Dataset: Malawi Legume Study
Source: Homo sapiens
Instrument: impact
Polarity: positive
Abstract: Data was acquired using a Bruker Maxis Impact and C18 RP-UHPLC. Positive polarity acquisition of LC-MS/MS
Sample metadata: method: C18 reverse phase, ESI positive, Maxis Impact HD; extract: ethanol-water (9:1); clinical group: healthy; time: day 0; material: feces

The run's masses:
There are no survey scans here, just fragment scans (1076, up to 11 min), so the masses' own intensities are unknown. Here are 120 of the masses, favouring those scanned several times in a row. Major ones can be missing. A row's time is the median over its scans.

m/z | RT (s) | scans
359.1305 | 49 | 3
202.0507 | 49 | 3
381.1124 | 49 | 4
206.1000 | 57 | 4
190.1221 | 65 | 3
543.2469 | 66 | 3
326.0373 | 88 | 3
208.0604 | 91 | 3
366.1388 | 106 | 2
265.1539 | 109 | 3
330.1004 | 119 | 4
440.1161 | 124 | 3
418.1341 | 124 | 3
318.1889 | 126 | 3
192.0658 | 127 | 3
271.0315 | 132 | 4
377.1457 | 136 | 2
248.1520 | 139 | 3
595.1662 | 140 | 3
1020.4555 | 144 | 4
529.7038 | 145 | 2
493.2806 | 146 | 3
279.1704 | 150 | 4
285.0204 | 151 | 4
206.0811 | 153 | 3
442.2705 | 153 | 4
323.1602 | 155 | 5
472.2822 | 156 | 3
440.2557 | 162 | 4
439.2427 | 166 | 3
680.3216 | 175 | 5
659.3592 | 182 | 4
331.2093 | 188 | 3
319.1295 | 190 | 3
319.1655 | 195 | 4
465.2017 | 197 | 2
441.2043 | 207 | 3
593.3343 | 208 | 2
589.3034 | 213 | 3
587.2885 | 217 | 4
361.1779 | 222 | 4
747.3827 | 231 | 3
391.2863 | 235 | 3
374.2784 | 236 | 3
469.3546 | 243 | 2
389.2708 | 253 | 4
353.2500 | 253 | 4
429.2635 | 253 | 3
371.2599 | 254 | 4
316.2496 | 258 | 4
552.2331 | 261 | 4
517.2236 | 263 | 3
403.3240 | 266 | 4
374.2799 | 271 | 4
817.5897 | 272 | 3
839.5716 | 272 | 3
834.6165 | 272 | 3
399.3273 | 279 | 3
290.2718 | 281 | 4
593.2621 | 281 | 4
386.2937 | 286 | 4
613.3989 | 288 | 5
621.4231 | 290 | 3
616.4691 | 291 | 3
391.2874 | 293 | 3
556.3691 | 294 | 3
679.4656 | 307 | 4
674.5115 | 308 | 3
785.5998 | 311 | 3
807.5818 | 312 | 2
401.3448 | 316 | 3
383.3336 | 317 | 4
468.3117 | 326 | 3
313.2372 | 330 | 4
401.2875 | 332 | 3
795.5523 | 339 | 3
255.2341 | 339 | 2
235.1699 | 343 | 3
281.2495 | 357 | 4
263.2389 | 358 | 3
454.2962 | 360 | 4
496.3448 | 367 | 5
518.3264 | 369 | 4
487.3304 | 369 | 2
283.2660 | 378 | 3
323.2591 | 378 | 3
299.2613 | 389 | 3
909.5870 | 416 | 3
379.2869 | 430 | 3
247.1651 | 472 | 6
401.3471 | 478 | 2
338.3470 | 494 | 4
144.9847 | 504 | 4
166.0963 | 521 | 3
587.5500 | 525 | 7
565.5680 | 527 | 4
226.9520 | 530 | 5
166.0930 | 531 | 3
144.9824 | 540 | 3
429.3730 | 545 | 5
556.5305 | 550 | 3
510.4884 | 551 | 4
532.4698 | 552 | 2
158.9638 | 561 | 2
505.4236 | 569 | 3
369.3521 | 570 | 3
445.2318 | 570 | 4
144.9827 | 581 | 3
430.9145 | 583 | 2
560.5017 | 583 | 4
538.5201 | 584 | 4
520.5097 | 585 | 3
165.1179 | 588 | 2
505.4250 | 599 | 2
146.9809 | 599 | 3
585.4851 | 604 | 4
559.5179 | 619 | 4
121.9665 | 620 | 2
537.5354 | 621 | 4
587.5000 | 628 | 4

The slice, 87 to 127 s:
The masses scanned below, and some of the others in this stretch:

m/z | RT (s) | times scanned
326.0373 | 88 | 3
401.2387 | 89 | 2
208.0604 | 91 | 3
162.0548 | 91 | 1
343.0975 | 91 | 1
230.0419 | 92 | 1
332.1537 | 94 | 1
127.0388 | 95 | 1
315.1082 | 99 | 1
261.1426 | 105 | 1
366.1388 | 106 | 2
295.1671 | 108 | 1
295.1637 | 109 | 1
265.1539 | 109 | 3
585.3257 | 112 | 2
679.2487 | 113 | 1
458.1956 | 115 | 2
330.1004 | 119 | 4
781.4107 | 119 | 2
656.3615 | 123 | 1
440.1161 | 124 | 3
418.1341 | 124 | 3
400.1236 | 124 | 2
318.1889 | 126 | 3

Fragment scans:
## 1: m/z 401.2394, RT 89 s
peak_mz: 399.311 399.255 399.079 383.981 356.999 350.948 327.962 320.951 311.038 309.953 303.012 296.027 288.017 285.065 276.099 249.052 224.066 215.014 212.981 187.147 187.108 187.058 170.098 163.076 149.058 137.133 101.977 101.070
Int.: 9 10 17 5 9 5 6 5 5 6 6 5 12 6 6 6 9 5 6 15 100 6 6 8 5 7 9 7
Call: Likely formula C18H32N4O6 ([M+H]+, ion C18H33N4O6+). This scan alone may not settle the call.
Fragment ions:
m/z 187.147 C14H19+
m/z 187.108 C8H15N2O3+
m/z 170.098 C12H12N+
m/z 163.076 C10H11O2+
m/z 137.133 C10H17+
m/z 101.070 C4H9N2O+

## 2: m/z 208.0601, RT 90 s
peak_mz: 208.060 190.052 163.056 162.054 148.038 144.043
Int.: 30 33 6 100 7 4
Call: Likely formula C10H9NO4 ([M+H]+, ion C10H10NO4+).
Ranked candidates for C10H9NO4 [M+H]+:
2-(6-hydroxy-2-oxo-1,3-dihydroindol-3-yl)acetic acid, O=C(O)CC1C(=O)Nc2cc(O)ccc21: 0.08
2-(7-hydroxy-2-oxo-1,3-dihydroindol-3-yl)acetic acid, O=C(O)CC1C(=O)Nc2c(O)cccc21: 0.07
2-(5-hydroxy-2-oxo-1,3-dihydroindol-3-yl)acetic acid, O=C(O)CC1C(=O)Nc2ccc(O)cc21 (in silico): 0.05
none of these: 0.80
Fragment ions:
m/z 208.060 C10H10NO4+ precursor
m/z 190.052 C10H8NO3+ (H2O lost)
m/z 162.054 C9H8NO2+ (CH2O2 lost)
m/z 148.038 C8H6NO2+ (C2H4O2 lost)
m/z 144.043 C9H6NO+ (CH2O2 + H2O lost)

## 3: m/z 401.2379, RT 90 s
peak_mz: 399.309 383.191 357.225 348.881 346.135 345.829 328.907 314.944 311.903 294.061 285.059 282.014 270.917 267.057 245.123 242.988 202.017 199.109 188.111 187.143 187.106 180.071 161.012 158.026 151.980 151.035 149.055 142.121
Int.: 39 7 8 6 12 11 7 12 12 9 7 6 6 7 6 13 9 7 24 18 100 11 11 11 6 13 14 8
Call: Likely formula C18H32N4O6 ([M+H]+, ion C18H33N4O6+). This scan alone may not settle the call.
Fragment ions:
m/z 245.123 C9H17N4O4+ (C9H16O2 lost)
m/z 199.109 C9H15N2O3+
m/z 187.143 C9H19N2O2+
m/z 187.106 C8H15N2O3+
m/z 151.035 C3H7N2O5+
m/z 149.055 C4H9N2O4+

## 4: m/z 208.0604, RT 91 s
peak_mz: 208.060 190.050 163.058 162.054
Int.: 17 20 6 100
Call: Likely formula C10H9NO4 ([M+H]+, ion C10H10NO4+). This scan alone may not settle the call.
Fragment ions:
m/z 208.060 C10H10NO4+ precursor
m/z 190.050 C10H8NO3+ (H2O lost)
m/z 162.054 C9H8NO2+ (CH2O2 lost)

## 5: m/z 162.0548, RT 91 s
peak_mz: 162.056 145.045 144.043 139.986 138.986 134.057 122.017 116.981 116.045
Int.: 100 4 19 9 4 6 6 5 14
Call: Tentative composition C9H8NO2+. This scan alone may not settle the call.

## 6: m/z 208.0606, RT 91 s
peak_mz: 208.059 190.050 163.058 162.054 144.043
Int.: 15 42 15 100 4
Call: Likely formula C10H9NO4 ([M+H]+, ion C10H10NO4+).
Ranked candidates for C10H9NO4 [M+H]+:
2-(6-hydroxy-2-oxo-1,3-dihydroindol-3-yl)acetic acid, O=C(O)CC1C(=O)Nc2cc(O)ccc21: 0.08
2-(7-hydroxy-2-oxo-1,3-dihydroindol-3-yl)acetic acid, O=C(O)CC1C(=O)Nc2c(O)cccc21: 0.07
2-(5-hydroxy-2-oxo-1,3-dihydroindol-3-yl)acetic acid, O=C(O)CC1C(=O)Nc2ccc(O)cc21 (in silico): 0.05
none of these: 0.80
Fragment ions:
m/z 208.059 C10H10NO4+ precursor
m/z 190.050 C10H8NO3+ (H2O lost)
m/z 162.054 C9H8NO2+ (CH2O2 lost)
m/z 144.043 C9H6NO+ (CH2O2 + H2O lost)

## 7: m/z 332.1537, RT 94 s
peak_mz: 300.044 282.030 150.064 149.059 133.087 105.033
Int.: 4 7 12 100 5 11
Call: Likely Diethylene glycol dibenzoate, O=C(OCCOCCOC(=O)c1ccccc1)c1ccccc1 (C18H18O5, [M+NH4]+). Class: Benzene and substituted derivatives. This scan alone may not settle the call.
Ranked candidates for C18H18O5 [M+NH4]+:
Diethylene glycol dibenzoate, O=C(OCCOCCOC(=O)c1ccccc1)c1ccccc1: 0.80
none of these: 0.20
Fragment ions:
m/z 149.059 C9H9O2+ (piece *CCOC(=O)c1ccccc1)
m/z 105.033 C7H5O+ benzoyl

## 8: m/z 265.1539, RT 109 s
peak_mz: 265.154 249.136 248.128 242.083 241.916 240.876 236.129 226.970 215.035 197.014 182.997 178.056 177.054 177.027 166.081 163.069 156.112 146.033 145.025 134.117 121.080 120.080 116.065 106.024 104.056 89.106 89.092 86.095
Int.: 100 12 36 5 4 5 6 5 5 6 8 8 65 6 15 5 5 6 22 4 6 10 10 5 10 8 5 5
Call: [M+H]+ of C14H20N2O3; probably Feruloylputrescine, COc1cc(C=CC(=O)NCCCCN)ccc1O or a near isomer.
Ranked candidates for C14H20N2O3 [M+H]+:
Feruloylputrescine, COc1cc(C=CC(=O)NCCCCN)ccc1O: 0.47
COc1ccc(C=CC(=O)NCCCCN)cc1O: 0.10
none of these: 0.43
Fragment ions:
m/z 265.154 C14H21N2O3+ precursor
m/z 248.128 C14H18NO3+ (NH3 lost)
m/z 236.129 C13H18NO3+ (CH3N lost)
m/z 177.054 C10H9O3+ (C4H12N2 lost)
m/z 134.117 C6H16NO2+ (C8H5NO lost)
m/z 120.080 C8H10N+ (C6H11NO3 lost)
m/z 89.106 C4H13N2+ (C10H8O3 lost)
m/z 86.095 C5H12N+ (C9H9NO3 lost)

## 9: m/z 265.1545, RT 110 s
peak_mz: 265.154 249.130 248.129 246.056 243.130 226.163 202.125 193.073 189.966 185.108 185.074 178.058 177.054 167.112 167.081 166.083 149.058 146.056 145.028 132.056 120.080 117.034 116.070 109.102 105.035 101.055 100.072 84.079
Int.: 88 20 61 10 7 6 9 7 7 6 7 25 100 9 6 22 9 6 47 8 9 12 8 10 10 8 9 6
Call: [M+H]+ of C14H20N2O3; probably Feruloylputrescine, COc1cc(C=CC(=O)NCCCCN)ccc1O or a near isomer.
Ranked candidates for C14H20N2O3 [M+H]+:
Feruloylputrescine, COc1cc(C=CC(=O)NCCCCN)ccc1O: 0.47
COc1ccc(C=CC(=O)NCCCCN)cc1O: 0.26
none of these: 0.27
Fragment ions:
m/z 248.129 C14H18NO3+ (NH3 lost)
m/z 202.125 C13H16NO+ (CH5NO2 lost)
m/z 185.108 C12H13N2+
m/z 177.054 C10H9O3+ (C4H12N2 lost)
m/z 167.081 C8H11N2O2+ (C6H10O lost)
m/z 149.058 C9H9O2+ (C5H12N2O lost)
m/z 145.028 C9H5O2+
m/z 120.080 C8H10N+ (C6H11NO3 lost)
m/z 117.034 C8H5O+ (C6H16N2O2 lost)
m/z 116.070 C5H10NO2+ (C9H11NO lost)
m/z 109.102 C8H13+ (C6H8N2O3 lost)
m/z 105.035 C7H5O+ (C7H16N2O2 lost)
m/z 84.079 C5H10N+ (C9H11NO3 lost)

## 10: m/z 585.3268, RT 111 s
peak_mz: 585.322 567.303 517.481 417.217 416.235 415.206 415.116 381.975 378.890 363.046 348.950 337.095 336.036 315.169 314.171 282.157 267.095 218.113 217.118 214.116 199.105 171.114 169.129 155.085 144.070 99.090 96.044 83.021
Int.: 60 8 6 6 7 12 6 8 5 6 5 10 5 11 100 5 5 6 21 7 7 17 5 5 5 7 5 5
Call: Likely formula C26H44N6O9 ([M+H]+, ion C26H45N6O9+). Class: Polypeptides. This scan alone may not settle the call.
Ranked candidates for C26H44N6O9 [M+H]+:
CC(N)C(=O)NC(C(=O)NC(C(=O)N1CCCC1C(=O)N1CCCC1C(=O)NC(C(=O)O)C(C)O)C(C)O)C(C)C (in silico): 0.14
none of these: 0.86
Fragment ions:
m/z 585.322 C26H45N6O9+ precursor
m/z 415.206 C19H31N2O8+ (C7H14N4O lost)
m/z 415.116 C14H19N6O9+ (C12H26 lost)
m/z 337.095 C16H17O8+
m/z 218.113 C8H16N3O4+
m/z 199.105 C4H15N4O5+
m/z 171.114 C8H15N2O2+
m/z 155.085 C12H11+
m/z 99.090 C5H11N2+
m/z 96.044 C5H6NO+

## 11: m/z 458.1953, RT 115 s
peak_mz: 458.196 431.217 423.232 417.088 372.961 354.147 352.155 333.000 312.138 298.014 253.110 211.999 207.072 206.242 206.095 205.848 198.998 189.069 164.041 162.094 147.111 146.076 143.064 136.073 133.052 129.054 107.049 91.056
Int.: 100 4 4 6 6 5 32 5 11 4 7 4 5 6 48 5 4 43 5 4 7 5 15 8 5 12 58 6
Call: Precursor loses C6H10O4 to 312.138. Low-mass fragments fit 147.111 C6H15N2O2+. Formula: undetermined. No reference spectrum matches.

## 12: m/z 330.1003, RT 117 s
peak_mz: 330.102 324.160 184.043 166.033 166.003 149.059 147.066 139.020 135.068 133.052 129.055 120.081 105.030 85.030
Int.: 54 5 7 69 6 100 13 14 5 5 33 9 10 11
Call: Tentative composition C14H20NO6S+.
Fragment ions:
m/z 330.102 C14H20NO6S+ precursor
m/z 184.043 C8H10NO2S+ (C6H10O4 lost)
m/z 149.059 C9H9O2+ (C5H11NO4S lost)
m/z 147.066 C6H11O4+ (C8H9NO2S lost)
m/z 139.020 C7H7OS+ (C7H13NO5 lost)
m/z 129.055 C6H9O3+
m/z 120.081 C8H10N+
m/z 85.030 C4H5O2+

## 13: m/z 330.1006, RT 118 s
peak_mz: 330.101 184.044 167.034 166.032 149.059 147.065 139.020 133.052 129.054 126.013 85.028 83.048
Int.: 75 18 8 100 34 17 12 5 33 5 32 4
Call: Tentative composition C14H20NO6S+.
Fragment ions:
m/z 330.101 C14H20NO6S+ precursor
m/z 184.044 C8H10NO2S+ (C6H10O4 lost)
m/z 166.032 C8H8NOS+ (C6H12O5 lost)
m/z 149.059 C9H9O2+ (C5H11NO4S lost)
m/z 147.065 C6H11O4+ (C8H9NO2S lost)
m/z 139.020 C7H7OS+ (C7H13NO5 lost)
m/z 129.054 C6H9O3+
m/z 85.028 C4H5O2+
m/z 83.048 C5H7O+

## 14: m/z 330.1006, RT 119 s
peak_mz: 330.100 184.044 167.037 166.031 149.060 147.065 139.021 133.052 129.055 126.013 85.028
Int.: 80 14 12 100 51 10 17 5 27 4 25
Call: Tentative composition C14H20NO6S+.
Fragment ions:
m/z 330.100 C14H20NO6S+ precursor
m/z 184.044 C8H10NO2S+ (C6H10O4 lost)
m/z 166.031 C8H8NOS+ (C6H12O5 lost)
m/z 149.060 C9H9O2+ (C5H11NO4S lost)
m/z 147.065 C6H11O4+ (C8H9NO2S lost)
m/z 139.021 C7H7OS+ (C7H13NO5 lost)
m/z 129.055 C6H9O3+
m/z 85.028 C4H5O2+

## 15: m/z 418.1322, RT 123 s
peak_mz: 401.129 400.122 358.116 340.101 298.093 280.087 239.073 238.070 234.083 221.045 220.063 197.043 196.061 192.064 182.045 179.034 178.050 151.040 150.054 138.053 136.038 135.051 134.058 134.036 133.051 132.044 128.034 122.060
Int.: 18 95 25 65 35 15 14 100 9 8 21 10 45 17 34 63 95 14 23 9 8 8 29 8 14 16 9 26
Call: Likely formula C17H23NO11 ([M+H]+, ion C17H24NO11+).
Ranked candidates for C17H23NO11 [M+H]+:
CC(=O)NC1C(O)C=C(C(=O)O)OC1C(OC(C)=O)C(COC(C)=O)OC(C)=O: 0.19
none of these: 0.81
Fragment ions:
m/z 400.122 C17H22NO10+ (H2O lost)
m/z 358.116 C15H20NO9+ (C2H4O2 lost)
m/z 340.101 C15H18NO8+ (C2H6O3 lost)
m/z 298.093 C13H16NO7+ (C4H8O4 lost)
m/z 238.070 C11H12NO5+ (C6H12O6 lost)
m/z 221.045 C11H9O5+ (C6H15NO6 lost)
m/z 220.063 C11H10NO4+ (C6H14O7 lost)
m/z 197.043 C9H9O5+
m/z 196.061 C9H10NO4+
m/z 192.064 C10H10NO3+
m/z 182.045 C8H8NO4+
m/z 179.034 C9H7O4+
m/z 178.050 C9H8NO3+
m/z 151.040 C8H7O3+
m/z 150.054 C8H8NO2+
m/z 136.038 C7H6NO2+
m/z 132.044 C8H6NO+
m/z 128.034 C5H6NO3+
m/z 122.060 C7H8NO+

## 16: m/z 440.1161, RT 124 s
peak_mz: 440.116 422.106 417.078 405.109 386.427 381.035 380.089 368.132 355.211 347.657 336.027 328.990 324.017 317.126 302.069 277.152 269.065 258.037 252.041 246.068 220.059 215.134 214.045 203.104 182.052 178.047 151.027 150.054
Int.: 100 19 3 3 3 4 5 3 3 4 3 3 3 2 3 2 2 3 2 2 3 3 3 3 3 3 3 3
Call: Comes out with scan 15, and together they fit one molecule, C17H23NO11, as [M+H]+ there and [M+Na]+ here. That would make the ion C17H23NNaO11+.
Fragment ions:
m/z 440.116 C17H23NNaO11+ precursor
m/z 422.106 C17H21NNaO10+ (H2O lost)
m/z 317.126 C14H21O8+ (C3H2NNaO3 lost)
m/z 258.037 C11H9NNaO5+ (C6H14O6 lost)
m/z 178.047 C7H9NNaO3+

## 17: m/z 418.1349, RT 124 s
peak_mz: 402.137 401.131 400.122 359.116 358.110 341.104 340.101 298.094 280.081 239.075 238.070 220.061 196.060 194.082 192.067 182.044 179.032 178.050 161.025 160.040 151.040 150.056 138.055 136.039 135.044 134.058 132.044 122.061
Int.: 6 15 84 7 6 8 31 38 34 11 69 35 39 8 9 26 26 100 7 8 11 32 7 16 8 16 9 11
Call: Likely formula C17H23NO11 ([M+H]+, ion C17H24NO11+).
Ranked candidates for C17H23NO11 [M+H]+:
CC(=O)NC1C(O)C=C(C(=O)O)OC1C(OC(C)=O)C(COC(C)=O)OC(C)=O: 0.19
none of these: 0.81
Fragment ions:
m/z 400.122 C17H22NO10+ (H2O lost)
m/z 358.110 C15H20NO9+ (C2H4O2 lost)
m/z 340.101 C15H18NO8+ (C2H6O3 lost)
m/z 298.094 C13H16NO7+ (C4H8O4 lost)
m/z 280.081 C13H14NO6+ (C4H10O5 lost)
m/z 238.070 C11H12NO5+ (C6H12O6 lost)
m/z 220.061 C11H10NO4+ (C6H14O7 lost)
m/z 196.060 C9H10NO4+
m/z 194.082 C10H12NO3+
m/z 192.067 C10H10NO3+
m/z 182.044 C8H8NO4+
m/z 179.032 C9H7O4+
m/z 178.050 C9H8NO3+
m/z 161.025 C9H5O3+
m/z 160.040 C9H6NO2+
m/z 151.040 C8H7O3+
m/z 150.056 C8H8NO2+
m/z 138.055 C7H8NO2+
m/z 136.039 C7H6NO2+
m/z 135.044 C8H7O2+
m/z 134.058 C8H8NO+
m/z 132.044 C8H6NO+
m/z 122.061 C7H8NO+

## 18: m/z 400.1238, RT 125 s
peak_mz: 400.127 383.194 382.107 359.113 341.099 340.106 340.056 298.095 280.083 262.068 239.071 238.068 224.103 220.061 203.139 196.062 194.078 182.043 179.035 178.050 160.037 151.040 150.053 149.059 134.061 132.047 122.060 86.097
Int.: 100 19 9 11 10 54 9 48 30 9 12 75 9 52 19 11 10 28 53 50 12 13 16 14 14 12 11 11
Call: Comes out with scan 15, and together they fit one molecule, C17H23NO11, as [M+H]+ there and [M+H-H2O]+ here. So this ion is probably C17H22NO10+.
Fragment ions:
m/z 400.127 C17H22NO10+ precursor
m/z 340.106 C15H18NO8+ (C2H4O2 lost)
m/z 298.095 C13H16NO7+ (C4H6O3 lost)
m/z 280.083 C13H14NO6+ (C4H8O4 lost)
m/z 220.061 C11H10NO4+ (C6H12O6 lost)
m/z 196.062 C9H10NO4+
m/z 182.043 C8H8NO4+
m/z 179.035 C9H7O4+
m/z 178.050 C9H8NO3+
m/z 151.040 C8H7O3+
m/z 149.059 C9H9O2+
m/z 134.061 C8H8NO+
m/z 122.060 C7H8NO+
m/z 86.097 C5H12N+

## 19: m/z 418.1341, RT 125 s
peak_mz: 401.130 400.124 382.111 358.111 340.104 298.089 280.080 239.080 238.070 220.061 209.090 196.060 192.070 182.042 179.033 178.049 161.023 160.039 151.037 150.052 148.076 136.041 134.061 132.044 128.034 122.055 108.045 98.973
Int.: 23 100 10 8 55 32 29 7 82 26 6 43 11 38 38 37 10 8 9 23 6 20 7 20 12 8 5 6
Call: Likely formula C17H23NO11 ([M+H]+, ion C17H24NO11+).
Ranked candidates for C17H23NO11 [M+H]+:
CC(=O)NC1C(O)C=C(C(=O)O)OC1C(OC(C)=O)C(COC(C)=O)OC(C)=O: 0.19
none of these: 0.81
Fragment ions:
m/z 400.124 C17H22NO10+ (H2O lost)
m/z 382.111 C17H20NO9+ (2 H2O lost)
m/z 358.111 C15H20NO9+ (C2H4O2 lost)
m/z 340.104 C15H18NO8+ (C2H6O3 lost)
m/z 280.080 C13H14NO6+ (C4H10O5 lost)
m/z 238.070 C11H12NO5+ (C6H12O6 lost)
m/z 220.061 C11H10NO4+ (C6H14O7 lost)
m/z 196.060 C9H10NO4+
m/z 179.033 C9H7O4+
m/z 178.049 C9H8NO3+
m/z 161.023 C9H5O3+
m/z 160.039 C9H6NO2+
m/z 151.037 C8H7O3+
m/z 148.076 C9H10NO+
m/z 136.041 C7H6NO2+
m/z 134.061 C8H8NO+
m/z 132.044 C8H6NO+
m/z 128.034 C5H6NO3+
m/z 108.045 C6H6NO+

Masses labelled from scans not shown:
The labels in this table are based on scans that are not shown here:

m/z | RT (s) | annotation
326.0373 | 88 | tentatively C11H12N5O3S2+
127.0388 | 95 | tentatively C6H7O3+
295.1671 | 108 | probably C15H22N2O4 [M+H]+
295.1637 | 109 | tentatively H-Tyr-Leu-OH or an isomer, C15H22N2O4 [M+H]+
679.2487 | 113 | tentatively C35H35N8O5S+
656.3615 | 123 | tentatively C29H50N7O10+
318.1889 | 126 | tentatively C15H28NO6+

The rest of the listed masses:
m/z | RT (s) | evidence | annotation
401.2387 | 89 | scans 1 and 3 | probably C18H32N4O6 [M+H]+
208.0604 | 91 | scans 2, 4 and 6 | probably C10H9NO4 [M+H]+
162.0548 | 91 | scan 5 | tentatively C9H8NO2+
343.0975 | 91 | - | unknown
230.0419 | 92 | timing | probably [M+Na]+ of the molecule that gives 208.0604 (C10H9NO4)
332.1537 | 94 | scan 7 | likely Diethylene glycol dibenzoate, C18H18O5 [M+NH4]+, usually a lab contaminant
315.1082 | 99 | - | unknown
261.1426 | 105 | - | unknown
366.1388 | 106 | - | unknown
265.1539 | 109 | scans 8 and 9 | likely Feruloylputrescine or an isomer, C14H20N2O3 [M+H]+
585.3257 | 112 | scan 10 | probably C26H44N6O9 [M+H]+
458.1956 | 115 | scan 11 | unknown
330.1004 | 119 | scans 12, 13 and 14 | tentatively C14H20NO6S+
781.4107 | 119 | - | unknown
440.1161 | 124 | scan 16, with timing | probably [M+Na]+ of the molecule that gives 418.1341 (C17H23NO11)
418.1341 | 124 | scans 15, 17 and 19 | probably C17H23NO11 [M+H]+
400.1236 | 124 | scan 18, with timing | probably [M+H-H2O]+ of the molecule that gives 418.1341 (C17H23NO11)

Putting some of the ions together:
- At 91 s, 2 masses probably come from one molecule, C10H9NO4: 208.0604 [M+H]+ and 230.0419 [M+Na]+.
- At 124 s, 3 masses probably come from one molecule, C17H23NO11: 418.1341 [M+H]+, 440.1161 [M+Na]+ and 400.1236 [M+H-H2O]+.